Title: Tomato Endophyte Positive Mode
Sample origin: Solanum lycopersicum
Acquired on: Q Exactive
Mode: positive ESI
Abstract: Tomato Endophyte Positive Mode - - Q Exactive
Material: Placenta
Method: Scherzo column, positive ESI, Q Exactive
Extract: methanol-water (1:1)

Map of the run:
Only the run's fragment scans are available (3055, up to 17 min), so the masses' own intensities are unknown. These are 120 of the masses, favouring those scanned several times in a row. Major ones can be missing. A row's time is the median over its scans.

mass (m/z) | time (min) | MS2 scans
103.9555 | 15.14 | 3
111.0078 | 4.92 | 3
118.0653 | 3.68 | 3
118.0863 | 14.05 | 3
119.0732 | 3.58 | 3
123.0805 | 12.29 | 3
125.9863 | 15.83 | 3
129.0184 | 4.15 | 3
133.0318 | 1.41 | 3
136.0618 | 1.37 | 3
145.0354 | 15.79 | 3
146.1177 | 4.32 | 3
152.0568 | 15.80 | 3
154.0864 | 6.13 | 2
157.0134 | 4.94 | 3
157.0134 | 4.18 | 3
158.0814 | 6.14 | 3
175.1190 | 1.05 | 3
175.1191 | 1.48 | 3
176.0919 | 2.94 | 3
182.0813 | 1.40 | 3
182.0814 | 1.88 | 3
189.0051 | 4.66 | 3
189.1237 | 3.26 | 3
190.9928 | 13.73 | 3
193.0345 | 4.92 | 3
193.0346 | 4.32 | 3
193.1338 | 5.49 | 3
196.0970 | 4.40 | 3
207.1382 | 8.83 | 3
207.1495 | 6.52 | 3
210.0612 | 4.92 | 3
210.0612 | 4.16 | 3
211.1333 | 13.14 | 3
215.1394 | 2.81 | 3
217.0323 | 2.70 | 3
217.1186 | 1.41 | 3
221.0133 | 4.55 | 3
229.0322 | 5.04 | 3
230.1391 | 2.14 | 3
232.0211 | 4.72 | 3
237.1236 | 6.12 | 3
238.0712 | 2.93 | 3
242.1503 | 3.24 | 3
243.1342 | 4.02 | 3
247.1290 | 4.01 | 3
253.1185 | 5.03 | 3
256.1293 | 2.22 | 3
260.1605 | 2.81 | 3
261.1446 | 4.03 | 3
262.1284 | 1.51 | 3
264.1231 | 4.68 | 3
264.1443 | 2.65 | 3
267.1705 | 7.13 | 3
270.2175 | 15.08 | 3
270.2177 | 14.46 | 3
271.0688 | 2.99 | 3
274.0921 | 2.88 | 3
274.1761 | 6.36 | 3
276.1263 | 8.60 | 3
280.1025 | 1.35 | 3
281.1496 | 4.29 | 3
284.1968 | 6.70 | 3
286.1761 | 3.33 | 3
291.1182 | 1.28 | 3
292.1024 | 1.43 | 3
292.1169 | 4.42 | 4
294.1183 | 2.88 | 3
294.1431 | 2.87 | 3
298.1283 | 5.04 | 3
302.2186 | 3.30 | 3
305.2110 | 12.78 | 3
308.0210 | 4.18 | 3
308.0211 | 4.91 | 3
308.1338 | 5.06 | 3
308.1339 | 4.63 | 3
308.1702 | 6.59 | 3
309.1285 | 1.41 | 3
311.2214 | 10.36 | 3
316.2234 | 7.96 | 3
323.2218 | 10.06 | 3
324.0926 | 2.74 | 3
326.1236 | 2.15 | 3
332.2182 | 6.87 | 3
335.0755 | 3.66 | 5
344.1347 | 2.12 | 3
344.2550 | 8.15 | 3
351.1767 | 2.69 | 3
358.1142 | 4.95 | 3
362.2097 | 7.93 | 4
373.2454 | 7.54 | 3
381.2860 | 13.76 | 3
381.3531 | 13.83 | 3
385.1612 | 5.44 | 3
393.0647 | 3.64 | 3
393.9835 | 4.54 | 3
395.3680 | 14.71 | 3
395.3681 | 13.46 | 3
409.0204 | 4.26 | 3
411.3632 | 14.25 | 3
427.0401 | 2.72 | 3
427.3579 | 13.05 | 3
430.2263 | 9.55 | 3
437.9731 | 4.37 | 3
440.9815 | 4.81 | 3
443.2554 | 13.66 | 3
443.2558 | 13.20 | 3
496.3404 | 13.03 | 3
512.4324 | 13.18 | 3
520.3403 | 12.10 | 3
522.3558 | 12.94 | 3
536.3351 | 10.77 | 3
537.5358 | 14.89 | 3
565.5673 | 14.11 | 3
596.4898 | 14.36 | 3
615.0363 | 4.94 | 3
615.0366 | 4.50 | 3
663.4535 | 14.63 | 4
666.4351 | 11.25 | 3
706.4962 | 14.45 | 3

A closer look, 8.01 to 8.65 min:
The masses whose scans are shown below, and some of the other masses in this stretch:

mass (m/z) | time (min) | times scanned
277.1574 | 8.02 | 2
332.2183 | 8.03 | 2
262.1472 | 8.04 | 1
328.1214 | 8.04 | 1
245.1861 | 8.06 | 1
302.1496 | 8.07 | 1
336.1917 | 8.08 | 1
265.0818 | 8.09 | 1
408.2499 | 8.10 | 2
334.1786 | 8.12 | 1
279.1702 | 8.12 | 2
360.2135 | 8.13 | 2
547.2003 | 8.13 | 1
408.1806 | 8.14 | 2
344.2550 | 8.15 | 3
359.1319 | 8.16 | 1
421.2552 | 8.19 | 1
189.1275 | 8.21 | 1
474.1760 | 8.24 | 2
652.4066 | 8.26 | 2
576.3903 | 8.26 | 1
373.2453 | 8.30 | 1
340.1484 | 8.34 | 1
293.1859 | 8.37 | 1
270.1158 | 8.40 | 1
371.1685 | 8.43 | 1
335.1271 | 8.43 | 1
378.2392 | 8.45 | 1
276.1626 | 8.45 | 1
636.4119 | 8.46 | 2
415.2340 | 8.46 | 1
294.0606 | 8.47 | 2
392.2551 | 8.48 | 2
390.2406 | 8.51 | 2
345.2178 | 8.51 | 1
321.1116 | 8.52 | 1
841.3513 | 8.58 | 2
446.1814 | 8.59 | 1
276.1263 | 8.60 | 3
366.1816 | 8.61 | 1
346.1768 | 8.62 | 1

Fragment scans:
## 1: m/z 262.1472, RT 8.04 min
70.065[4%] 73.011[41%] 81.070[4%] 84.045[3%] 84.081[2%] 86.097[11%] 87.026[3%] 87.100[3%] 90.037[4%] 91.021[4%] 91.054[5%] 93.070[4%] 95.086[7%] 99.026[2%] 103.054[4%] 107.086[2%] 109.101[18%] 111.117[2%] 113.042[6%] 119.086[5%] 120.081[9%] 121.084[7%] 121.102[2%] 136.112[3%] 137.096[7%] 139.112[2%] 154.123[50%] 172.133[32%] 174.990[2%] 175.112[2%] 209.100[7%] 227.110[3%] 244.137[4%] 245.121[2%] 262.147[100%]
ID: Ion formula C12H24NO3S+; adduct and structure open.
Fragment ions: 70.065 C4H8N+; 73.011 C3H5S+; 81.070 C6H9+; 84.045 C4H6NO+; 84.081 C5H10N+; 86.097 C5H12N+; 87.026 C4H7S+; 90.037 C3H8NS+; 91.021 C3H7OS+; 91.054 C7H7+; 93.070 C7H9+; 95.086 C7H11+; 103.054 C8H7+; 109.101 C8H13+; 111.117 C8H15+; 113.042 C6H9S+; 119.086 C9H11+; 120.081 C8H10N+; 136.112 C9H14N+; 137.096 C9H13O+; 154.123 C9H16NO+; 172.133 C9H18NO2+ loss of C3H6OS; 175.112 C12H15O+; 209.100 C12H17OS+ loss of 2 H2O + NH3; 227.110 C12H19O2S+ loss of H2O + NH3; 244.137 C12H22NO2S+ loss of H2O; 245.121 C12H21O3S+ loss of NH3; 262.147 C12H24NO3S+ (precursor)

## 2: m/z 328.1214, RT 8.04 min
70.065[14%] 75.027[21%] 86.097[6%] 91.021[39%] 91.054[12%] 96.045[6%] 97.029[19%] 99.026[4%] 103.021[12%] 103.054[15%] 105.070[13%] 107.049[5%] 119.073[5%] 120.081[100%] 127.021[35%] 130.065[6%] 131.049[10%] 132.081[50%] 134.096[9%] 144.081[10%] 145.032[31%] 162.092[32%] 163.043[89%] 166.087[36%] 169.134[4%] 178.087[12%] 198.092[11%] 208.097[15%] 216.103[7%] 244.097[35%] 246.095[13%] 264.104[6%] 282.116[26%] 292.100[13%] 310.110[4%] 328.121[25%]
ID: Ion C15H22NO5S+, likely [M+H]+ of C15H21NO5S; structure open. Class: Carboxylic acids and derivatives.
Fragment ions: 70.065 C4H8N+; 75.027 C3H7S+; 86.097 C5H12N+; 91.021 C3H7OS+; 91.054 C7H7+; 96.045 C5H6NO+; 97.029 C5H5O2+; 99.026 C5H7S+; 103.021 C4H7OS+; 103.054 C8H7+; 105.070 C8H9+; 107.049 C7H7O+; 120.081 C8H10N+; 127.021 C6H7OS+; 130.065 C9H8N+; 131.049 C9H7O+; 132.081 C9H10N+; 134.096 C9H12N+; 144.081 C10H10N+; 145.032 C6H9O2S+; 162.092 C10H12NO+; 163.043 C6H11O3S+; 166.087 C9H12NO2+; 178.087 C10H12NO2+; 198.092 C13H12NO+; 208.097 C11H14NO3+; 216.103 C13H14NO2+; 244.097 C14H14NO3+; 246.095 C14H16NOS+; 282.116 C14H20NO3S+ loss of CH2O2; 292.100 C15H18NO3S+ loss of 2 H2O; 310.110 C15H20NO4S+ loss of H2O; 328.121 C15H22NO5S+ (precursor)

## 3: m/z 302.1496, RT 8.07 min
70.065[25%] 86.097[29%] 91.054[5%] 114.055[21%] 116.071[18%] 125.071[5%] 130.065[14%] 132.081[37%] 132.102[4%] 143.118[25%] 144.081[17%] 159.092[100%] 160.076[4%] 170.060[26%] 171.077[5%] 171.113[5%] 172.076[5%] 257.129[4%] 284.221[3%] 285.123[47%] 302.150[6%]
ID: [M+H]+ of C16H19N3O3. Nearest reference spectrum trp-pro, O=C(C(N)Cc1c[nH]c2ccccc12)N1CCCC1C(=O)O; the fit is partial, so an isomer is as likely.
Fragment ions: 132.081 C9H10N+; 144.081 C10H10N+; 159.092 C10H11N2+; 170.060 C11H8NO+; 257.129 C15H17N2O2+ loss of CH3NO; 285.123 C16H17N2O3+ loss of NH3; 302.150 C16H20N3O3+ (precursor)

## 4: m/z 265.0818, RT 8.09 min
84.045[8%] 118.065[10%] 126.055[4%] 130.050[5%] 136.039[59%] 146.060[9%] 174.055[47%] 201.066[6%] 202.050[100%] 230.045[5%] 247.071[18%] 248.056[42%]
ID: Ion formula C12H13N2O5+; adduct and structure open. Class: Carboxylic acids and derivatives.
Fragment ions: 84.045 C4H6NO+; 118.065 C8H8N+; 126.055 C6H8NO2+; 130.050 C5H8NO3+; 136.039 C7H6NO2+; 146.060 C9H8NO+; 174.055 C10H8NO2+ loss of C2H5NO3; 201.066 C11H9N2O2+ loss of CH2O2 + H2O; 202.050 C11H8NO3+ loss of CH5NO2; 230.045 C12H8NO4+ loss of H2O + NH3; 247.071 C12H11N2O4+ loss of H2O; 248.056 C12H10NO5+ loss of NH3

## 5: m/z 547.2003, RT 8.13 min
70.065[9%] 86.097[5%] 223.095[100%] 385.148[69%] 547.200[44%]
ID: Ion C22H36NaO14+, likely [M+Na]+ of C22H36O14; structure open.
Fragment ions: 223.095 C10H16NaO4+; 385.148 C16H26NaO9+; 547.200 C22H36NaO14+ (precursor)

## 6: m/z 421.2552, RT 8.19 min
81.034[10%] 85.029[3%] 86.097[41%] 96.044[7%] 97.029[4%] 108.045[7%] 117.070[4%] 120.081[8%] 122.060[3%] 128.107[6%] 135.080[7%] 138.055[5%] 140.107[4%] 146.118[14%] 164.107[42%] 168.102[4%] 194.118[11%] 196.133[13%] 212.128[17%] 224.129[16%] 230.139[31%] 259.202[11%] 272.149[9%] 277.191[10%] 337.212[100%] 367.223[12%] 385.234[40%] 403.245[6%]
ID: Tentative composition C19H37N2O8+.
Fragment ions: 81.034 C5H5O+; 86.097 C5H12N+; 96.044 C5H6NO+; 108.045 C6H6NO+; 120.081 C8H10N+; 128.107 C7H14NO+; 135.080 C9H11O+; 138.055 C7H8NO2+; 146.118 C7H16NO2+; 164.107 C10H14NO+; 168.102 C9H14NO2+; 194.118 C11H16NO2+; 196.133 C11H18NO2+; 212.128 C11H18NO3+; 224.129 C12H18NO3+; 230.139 C11H20NO4+; 259.202 C13H27N2O3+; 272.149 C13H22NO5+; 277.191 C16H25N2O2+; 337.212 C18H29N2O4+; 367.223 C19H31N2O5+ loss of 3 H2O; 385.234 C19H33N2O6+ loss of 2 H2O; 403.245 C19H35N2O7+ loss of H2O
Chance of each structure for C19H36N2O8 [M+H]+: COC(=O)C(CC(C)C)NC(=O)C(CC(C)C)NCC(=O)C(O)C(O)C(O)CO (in silico) (0.15); something else (0.85)

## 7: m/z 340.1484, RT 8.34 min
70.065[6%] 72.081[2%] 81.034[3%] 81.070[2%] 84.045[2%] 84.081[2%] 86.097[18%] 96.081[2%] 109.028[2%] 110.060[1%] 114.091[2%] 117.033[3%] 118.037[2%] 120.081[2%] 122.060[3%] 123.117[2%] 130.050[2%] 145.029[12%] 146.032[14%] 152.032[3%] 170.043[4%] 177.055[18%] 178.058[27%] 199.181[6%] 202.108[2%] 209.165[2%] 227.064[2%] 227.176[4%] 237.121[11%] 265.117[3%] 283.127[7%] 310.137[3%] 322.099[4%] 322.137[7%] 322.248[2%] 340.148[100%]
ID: Ion C13H23N3NaO6+, likely [M+Na]+ of C13H23N3O6; structure open.
Fragment ions: 70.065 C4H8N+; 72.081 C4H10N+; 81.034 C5H5O+; 81.070 C6H9+; 84.045 C4H6NO+; 84.081 C5H10N+; 86.097 C5H12N+; 96.081 C6H10N+; 109.028 C6H5O2+; 110.060 C6H8NO+; 114.091 C6H12NO+; 117.033 C8H5O+; 118.037 C4H5N3Na+; 120.081 C8H10N+; 122.060 C7H8NO+; 123.117 C9H15+; 130.050 C5H8NO3+; 145.029 C9H5O2+; 146.032 C5H5N3NaO+; 152.032 C5H7NNaO3+; 170.043 C5H9NNaO4+; 177.055 C10H9O3+; 178.058 C6H9N3NaO2+; 199.181 C11H23N2O+; 202.108 C9H16NO4+; 209.165 C12H21N2O+; 227.064 C7H12N2NaO5+; 227.176 C12H23N2O2+; 237.121 C10H18N2NaO3+; 265.117 C11H18N2NaO4+ loss of C2H5NO2; 283.127 C11H20N2NaO5+ loss of C2H3NO; 310.137 C12H21N3NaO5+ loss of CH2O; 322.137 C13H21N3NaO5+ loss of H2O; 340.148 C13H23N3NaO6+ (precursor)

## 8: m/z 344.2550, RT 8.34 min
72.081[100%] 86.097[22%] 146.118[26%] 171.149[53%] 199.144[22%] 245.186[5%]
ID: Ion C17H34N3O4+, likely [M+H]+ of C17H33N3O4; structure open. Class: Polypeptides.
Fragment ions: 72.081 C4H10N+; 86.097 C5H12N+; 146.118 C7H16NO2+; 171.149 C9H19N2O+; 199.144 C10H19N2O2+; 245.186 C12H25N2O3+ loss of C5H9NO
Chance of each structure for C17H33N3O4 [M+H]+: CCC(C)C(NC(=O)C(NC(=O)C(N)C(C)C)C(C)C)C(=O)OC (in silico) (0.10); something else (0.90)

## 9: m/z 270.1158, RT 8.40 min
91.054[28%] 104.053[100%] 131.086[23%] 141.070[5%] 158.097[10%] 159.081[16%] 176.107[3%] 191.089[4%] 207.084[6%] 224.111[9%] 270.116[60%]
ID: Ion C13H20NO3S+, likely [M+H]+ of C13H19NO3S; structure open.
Fragment ions: 91.054 C7H7+; 104.053 C4H10NS+; 131.086 C10H11+; 141.070 C11H9+; 158.097 C11H12N+; 159.081 C11H11O+; 207.084 C12H15OS+ loss of CH5NO2; 224.111 C12H18NOS+ loss of CH2O2; 270.116 C13H20NO3S+ (precursor)

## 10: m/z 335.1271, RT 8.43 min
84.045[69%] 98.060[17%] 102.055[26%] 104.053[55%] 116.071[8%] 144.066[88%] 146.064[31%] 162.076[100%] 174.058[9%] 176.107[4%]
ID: Ion C13H23N2O6S+, likely [M+H]+ of C13H22N2O6S; structure open. Class: Carboxylic acids and derivatives.
Fragment ions: 84.045 C4H6NO+; 98.060 C5H8NO+; 102.055 C4H8NO2+; 104.053 C4H10NS+; 116.071 C5H10NO2+; 144.066 C6H10NO3+; 146.064 C6H12NOS+; 162.076 C6H12NO4+; 174.058 C7H12NO2S+
Chance of each structure for C13H22N2O6S [M+H]+: COC(=O)C(CCC(=O)O)NC(=O)C(CCSC)NC(C)=O (in silico) (0.20); something else (0.80)

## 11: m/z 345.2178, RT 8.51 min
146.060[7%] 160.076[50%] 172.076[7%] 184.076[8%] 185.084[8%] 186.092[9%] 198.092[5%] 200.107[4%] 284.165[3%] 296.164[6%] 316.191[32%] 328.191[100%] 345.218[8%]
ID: Level 3: related to the [M+NH4]+ ion of Piperine, O=C(C=CC=Cc1ccc2c(c1)OCO2)N1CCCCC1, with +C3H6 (+42.0470 Da). 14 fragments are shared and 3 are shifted. That gives C20H25NO3 ([M+NH4]+).
Fragment ions: 146.060 C9H8NO+; 160.076 C10H10NO+; 172.076 C11H10NO+; 184.076 C12H10NO+; 186.092 C12H12NO+; 198.092 C13H12NO+; 200.107 C13H14NO+; 316.191 C19H26NO3+ loss of CH3N; 328.191 C20H26NO3+ loss of NH3; 345.218 C20H29N2O3+ (precursor)

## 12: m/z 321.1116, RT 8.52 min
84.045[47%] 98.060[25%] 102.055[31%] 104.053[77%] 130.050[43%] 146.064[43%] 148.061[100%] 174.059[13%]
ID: Ion C12H21N2O6S+, likely [M+H]+ of C12H20N2O6S; structure open.
Fragment ions: 84.045 C4H6NO+; 98.060 C5H8NO+; 102.055 C4H8NO2+; 104.053 C4H10NS+; 130.050 C5H8NO3+; 146.064 C6H12NOS+; 148.061 C5H10NO4+; 174.059 C7H12NO2S+
Chance of each structure for C12H20N2O6S [M+H]+: CSCCC(NC(C)=O)C(=O)NC(CCC(=O)O)C(=O)O (in silico) (0.23); something else (0.77)

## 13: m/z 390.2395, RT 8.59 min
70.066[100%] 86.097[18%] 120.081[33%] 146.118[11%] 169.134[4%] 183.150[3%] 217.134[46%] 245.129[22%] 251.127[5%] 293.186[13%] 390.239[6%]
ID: Ion C21H32N3O4+, likely [M+H]+ of C21H31N3O4; structure open.
Fragment ions: 70.066 C4H8N+; 86.097 C5H12N+; 120.081 C8H10N+; 146.118 C7H16NO2+; 169.134 C9H17N2O+; 217.134 C13H17N2O+; 245.129 C14H17N2O2+; 251.127 C14H19O4+; 293.186 C16H25N2O3+ loss of C5H7NO; 390.239 C21H32N3O4+ (precursor)
Chance of each structure for C21H31N3O4 [M+H]+: COC(=O)C(CC(C)C)NC(=O)C(Cc1ccccc1)NC(=O)C1CCCN1 (in silico) (0.11); CCC(C)C(NC(=O)C(Cc1ccccc1)NC(=O)C1CCCN1)C(=O)OC (in silico) (0.06); something else (0.83)

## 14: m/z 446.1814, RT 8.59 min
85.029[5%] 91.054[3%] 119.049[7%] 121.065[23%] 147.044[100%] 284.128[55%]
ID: Ion formula C23H28NO8+; adduct and structure open. Class: Organooxygen compounds.
Fragment ions: 85.029 C4H5O2+; 119.049 C8H7O+; 121.065 C8H9O+; 147.044 C9H7O2+; 284.128 C17H18NO3+

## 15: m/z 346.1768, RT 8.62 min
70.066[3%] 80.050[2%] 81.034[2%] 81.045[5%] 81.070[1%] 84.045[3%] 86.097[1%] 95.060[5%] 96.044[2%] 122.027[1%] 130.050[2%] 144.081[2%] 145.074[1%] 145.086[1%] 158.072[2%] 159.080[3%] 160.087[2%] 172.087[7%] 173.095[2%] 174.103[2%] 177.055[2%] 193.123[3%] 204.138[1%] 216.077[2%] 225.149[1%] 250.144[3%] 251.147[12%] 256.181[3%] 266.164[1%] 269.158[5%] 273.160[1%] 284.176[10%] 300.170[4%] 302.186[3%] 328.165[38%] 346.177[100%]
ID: Ion C18H24N3O4+, likely [M+H]+ of C18H23N3O4; structure open.
Fragment ions: 70.066 C4H8N+; 80.050 C5H6N+; 81.034 C5H5O+; 81.045 C4H5N2+; 84.045 C4H6NO+; 95.060 C5H7N2+; 96.044 C5H6NO+; 130.050 C5H8NO3+; 144.081 C10H10N+; 158.072 C9H8N3+; 159.080 C11H11O+; 160.087 C9H10N3+; 172.087 C10H10N3+; 174.103 C10H12N3+; 193.123 C12H17O2+; 216.077 C11H10N3O2+; 250.144 C14H20NO3+ loss of C4H4N2O; 256.181 C16H22N3+ loss of C2H2O4; 284.176 C17H22N3O+ loss of CH2O3; 300.170 C17H22N3O2+ loss of CH2O2; 302.186 C17H24N3O2+ loss of CO2; 328.165 C18H22N3O3+ loss of H2O; 346.177 C18H24N3O4+ (precursor)

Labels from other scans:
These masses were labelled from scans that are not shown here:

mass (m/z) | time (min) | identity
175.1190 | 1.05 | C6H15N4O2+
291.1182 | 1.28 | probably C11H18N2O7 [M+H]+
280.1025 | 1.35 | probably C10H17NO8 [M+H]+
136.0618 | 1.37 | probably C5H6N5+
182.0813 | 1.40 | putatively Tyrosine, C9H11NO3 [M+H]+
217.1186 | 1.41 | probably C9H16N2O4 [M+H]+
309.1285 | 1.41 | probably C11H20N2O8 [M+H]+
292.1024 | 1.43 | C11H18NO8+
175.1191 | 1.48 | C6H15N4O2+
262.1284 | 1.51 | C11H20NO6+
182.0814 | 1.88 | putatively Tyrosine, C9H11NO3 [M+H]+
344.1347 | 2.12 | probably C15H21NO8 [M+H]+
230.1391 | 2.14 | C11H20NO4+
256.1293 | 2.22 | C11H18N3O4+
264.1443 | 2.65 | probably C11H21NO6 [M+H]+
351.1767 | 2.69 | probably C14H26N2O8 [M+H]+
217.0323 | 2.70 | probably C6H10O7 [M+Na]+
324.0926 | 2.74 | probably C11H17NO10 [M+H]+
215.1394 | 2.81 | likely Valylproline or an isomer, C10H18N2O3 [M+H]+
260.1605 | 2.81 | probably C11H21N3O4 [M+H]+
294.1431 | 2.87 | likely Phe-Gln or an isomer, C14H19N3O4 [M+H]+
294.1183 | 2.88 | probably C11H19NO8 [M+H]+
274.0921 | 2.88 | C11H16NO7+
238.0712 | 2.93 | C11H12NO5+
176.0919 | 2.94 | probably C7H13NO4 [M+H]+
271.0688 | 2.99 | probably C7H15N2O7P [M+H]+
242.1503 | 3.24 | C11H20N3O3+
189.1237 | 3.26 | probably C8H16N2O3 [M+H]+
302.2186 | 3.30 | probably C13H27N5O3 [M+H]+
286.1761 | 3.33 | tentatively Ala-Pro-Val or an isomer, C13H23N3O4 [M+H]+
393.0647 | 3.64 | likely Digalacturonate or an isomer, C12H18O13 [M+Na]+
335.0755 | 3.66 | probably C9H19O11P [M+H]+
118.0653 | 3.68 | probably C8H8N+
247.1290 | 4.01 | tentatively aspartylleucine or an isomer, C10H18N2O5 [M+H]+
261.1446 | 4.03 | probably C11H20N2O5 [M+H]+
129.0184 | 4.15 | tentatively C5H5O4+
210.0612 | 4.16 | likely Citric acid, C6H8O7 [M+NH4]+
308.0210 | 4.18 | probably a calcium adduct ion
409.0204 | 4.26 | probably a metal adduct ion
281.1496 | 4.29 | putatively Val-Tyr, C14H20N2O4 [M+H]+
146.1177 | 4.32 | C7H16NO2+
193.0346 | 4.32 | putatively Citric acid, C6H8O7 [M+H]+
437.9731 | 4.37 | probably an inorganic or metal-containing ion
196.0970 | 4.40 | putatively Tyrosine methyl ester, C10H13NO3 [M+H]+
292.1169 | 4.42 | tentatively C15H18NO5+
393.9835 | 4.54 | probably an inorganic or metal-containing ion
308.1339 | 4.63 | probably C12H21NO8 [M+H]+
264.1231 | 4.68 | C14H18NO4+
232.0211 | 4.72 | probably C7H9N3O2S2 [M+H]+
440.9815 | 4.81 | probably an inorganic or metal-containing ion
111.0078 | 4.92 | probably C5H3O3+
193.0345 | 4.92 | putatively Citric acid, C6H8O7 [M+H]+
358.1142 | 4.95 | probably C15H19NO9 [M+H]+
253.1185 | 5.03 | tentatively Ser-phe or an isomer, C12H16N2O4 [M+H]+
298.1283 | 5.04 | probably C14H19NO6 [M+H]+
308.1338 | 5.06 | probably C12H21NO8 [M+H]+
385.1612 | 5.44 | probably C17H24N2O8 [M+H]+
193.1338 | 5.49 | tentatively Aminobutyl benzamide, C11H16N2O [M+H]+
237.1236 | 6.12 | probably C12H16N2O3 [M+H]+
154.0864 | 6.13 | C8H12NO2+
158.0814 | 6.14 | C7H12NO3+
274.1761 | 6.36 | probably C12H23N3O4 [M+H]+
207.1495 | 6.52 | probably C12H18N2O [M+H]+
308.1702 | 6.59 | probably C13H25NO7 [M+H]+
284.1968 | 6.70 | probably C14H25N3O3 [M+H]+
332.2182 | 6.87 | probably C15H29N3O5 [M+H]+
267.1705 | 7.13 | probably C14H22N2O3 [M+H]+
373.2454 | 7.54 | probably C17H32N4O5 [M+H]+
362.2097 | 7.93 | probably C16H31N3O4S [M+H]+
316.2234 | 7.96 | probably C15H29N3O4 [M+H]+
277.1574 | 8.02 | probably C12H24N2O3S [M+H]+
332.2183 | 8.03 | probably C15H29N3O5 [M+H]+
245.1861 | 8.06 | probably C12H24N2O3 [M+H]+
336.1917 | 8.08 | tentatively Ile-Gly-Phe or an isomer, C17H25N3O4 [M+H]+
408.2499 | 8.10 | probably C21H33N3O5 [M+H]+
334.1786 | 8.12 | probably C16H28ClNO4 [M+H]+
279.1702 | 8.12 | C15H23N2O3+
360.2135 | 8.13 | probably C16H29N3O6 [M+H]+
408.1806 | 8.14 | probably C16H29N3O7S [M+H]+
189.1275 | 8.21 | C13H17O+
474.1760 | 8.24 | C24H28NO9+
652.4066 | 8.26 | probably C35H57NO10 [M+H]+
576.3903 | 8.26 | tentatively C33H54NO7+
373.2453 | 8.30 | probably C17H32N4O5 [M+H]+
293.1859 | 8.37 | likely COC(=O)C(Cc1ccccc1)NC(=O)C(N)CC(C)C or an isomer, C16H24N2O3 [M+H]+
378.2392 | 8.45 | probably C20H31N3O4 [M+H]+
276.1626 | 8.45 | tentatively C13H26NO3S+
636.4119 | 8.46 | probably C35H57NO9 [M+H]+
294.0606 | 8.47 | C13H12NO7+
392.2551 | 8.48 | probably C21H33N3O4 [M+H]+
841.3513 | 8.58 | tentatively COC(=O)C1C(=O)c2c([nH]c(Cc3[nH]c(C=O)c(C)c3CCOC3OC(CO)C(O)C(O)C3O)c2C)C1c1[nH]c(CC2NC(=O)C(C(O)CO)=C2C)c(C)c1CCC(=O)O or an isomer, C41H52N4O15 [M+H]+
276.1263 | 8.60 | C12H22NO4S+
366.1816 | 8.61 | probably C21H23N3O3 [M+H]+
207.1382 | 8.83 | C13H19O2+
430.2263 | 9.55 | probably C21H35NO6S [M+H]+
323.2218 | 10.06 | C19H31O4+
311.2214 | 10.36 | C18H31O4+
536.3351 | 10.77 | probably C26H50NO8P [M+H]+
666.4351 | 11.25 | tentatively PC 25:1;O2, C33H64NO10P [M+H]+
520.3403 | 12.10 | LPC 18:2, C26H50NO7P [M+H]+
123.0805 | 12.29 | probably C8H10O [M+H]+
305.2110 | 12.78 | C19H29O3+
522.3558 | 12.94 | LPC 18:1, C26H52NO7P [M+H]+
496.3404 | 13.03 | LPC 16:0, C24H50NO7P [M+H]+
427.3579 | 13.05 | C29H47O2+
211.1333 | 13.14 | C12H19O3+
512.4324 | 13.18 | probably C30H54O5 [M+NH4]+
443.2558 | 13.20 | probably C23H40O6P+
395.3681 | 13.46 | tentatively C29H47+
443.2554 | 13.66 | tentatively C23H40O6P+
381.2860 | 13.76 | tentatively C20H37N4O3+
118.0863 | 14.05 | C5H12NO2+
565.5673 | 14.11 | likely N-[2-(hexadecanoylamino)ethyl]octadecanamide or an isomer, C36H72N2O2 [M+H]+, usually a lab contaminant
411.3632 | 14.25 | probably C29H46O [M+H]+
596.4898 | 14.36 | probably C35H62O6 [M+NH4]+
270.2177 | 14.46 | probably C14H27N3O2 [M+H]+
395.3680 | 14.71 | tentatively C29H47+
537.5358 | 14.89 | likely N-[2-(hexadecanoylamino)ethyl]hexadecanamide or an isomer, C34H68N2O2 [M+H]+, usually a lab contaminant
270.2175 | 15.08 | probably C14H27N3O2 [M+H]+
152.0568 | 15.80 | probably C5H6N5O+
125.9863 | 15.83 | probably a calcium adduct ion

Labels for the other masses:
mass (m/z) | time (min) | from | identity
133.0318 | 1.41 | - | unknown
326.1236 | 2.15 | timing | probably [M+H-H2O]+ of the molecule that gives 344.1347 (C15H21NO8)
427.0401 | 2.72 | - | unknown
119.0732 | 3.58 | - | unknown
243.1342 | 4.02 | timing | probably [M+H-H2O]+ of the molecule that gives 261.1446 (C11H20N2O5)
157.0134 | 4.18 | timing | probably [M+H-2H2O]+ of the molecule that gives 210.0612 (likely Citric acid)
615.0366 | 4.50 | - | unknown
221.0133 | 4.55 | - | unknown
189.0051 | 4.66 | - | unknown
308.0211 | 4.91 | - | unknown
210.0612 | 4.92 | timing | probably [M+NH4]+ of the molecule that gives 193.0345 (putatively Citric acid)
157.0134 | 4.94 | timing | probably [M+H-2H2O]+ of the molecule that gives 193.0345 (putatively Citric acid)
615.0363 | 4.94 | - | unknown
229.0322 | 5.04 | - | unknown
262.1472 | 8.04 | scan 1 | C12H24NO3S+
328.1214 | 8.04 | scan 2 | probably C15H21NO5S [M+H]+
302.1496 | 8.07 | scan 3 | tentatively trp-pro or an isomer, C16H19N3O3 [M+H]+
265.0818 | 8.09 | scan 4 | C12H13N2O5+
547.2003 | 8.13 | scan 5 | probably C22H36O14 [M+Na]+
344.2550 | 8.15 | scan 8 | probably C17H33N3O4 [M+H]+
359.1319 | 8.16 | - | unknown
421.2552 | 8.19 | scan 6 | tentatively C19H37N2O8+
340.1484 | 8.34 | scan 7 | probably C13H23N3O6 [M+Na]+
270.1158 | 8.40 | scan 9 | probably C13H19NO3S [M+H]+
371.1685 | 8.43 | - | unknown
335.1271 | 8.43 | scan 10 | probably C13H22N2O6S [M+H]+
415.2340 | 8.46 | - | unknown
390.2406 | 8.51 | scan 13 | probably C21H31N3O4 [M+H]+
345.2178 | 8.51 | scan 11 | probably C20H25NO3 [M+NH4]+
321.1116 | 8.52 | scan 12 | probably C12H20N2O6S [M+H]+
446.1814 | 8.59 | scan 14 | C23H28NO8+
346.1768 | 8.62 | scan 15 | probably C18H23N3O4 [M+H]+
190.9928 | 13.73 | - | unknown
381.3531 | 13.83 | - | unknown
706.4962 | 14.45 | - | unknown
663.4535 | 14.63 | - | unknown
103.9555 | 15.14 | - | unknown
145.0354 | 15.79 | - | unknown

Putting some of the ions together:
- At 2.12 min, 2 masses probably come from one molecule, C15H21NO8: 344.1347 [M+H]+ and 326.1236 [M+H-H2O]+.
- At 4.03 min, 2 masses probably come from one molecule, C11H20N2O5: 261.1446 [M+H]+ and 243.1342 [M+H-H2O]+.
- At 4.16 min, 2 masses probably come from one molecule, likely Citric acid (C6H8O7): 210.0612 [M+NH4]+ and 157.0134 [M+H-2H2O]+.
- At 4.92 min, 3 masses probably come from one molecule, putatively Citric acid (C6H8O7): 193.0345 [M+H]+, 210.0612 [M+NH4]+ and 157.0134 [M+H-2H2O]+.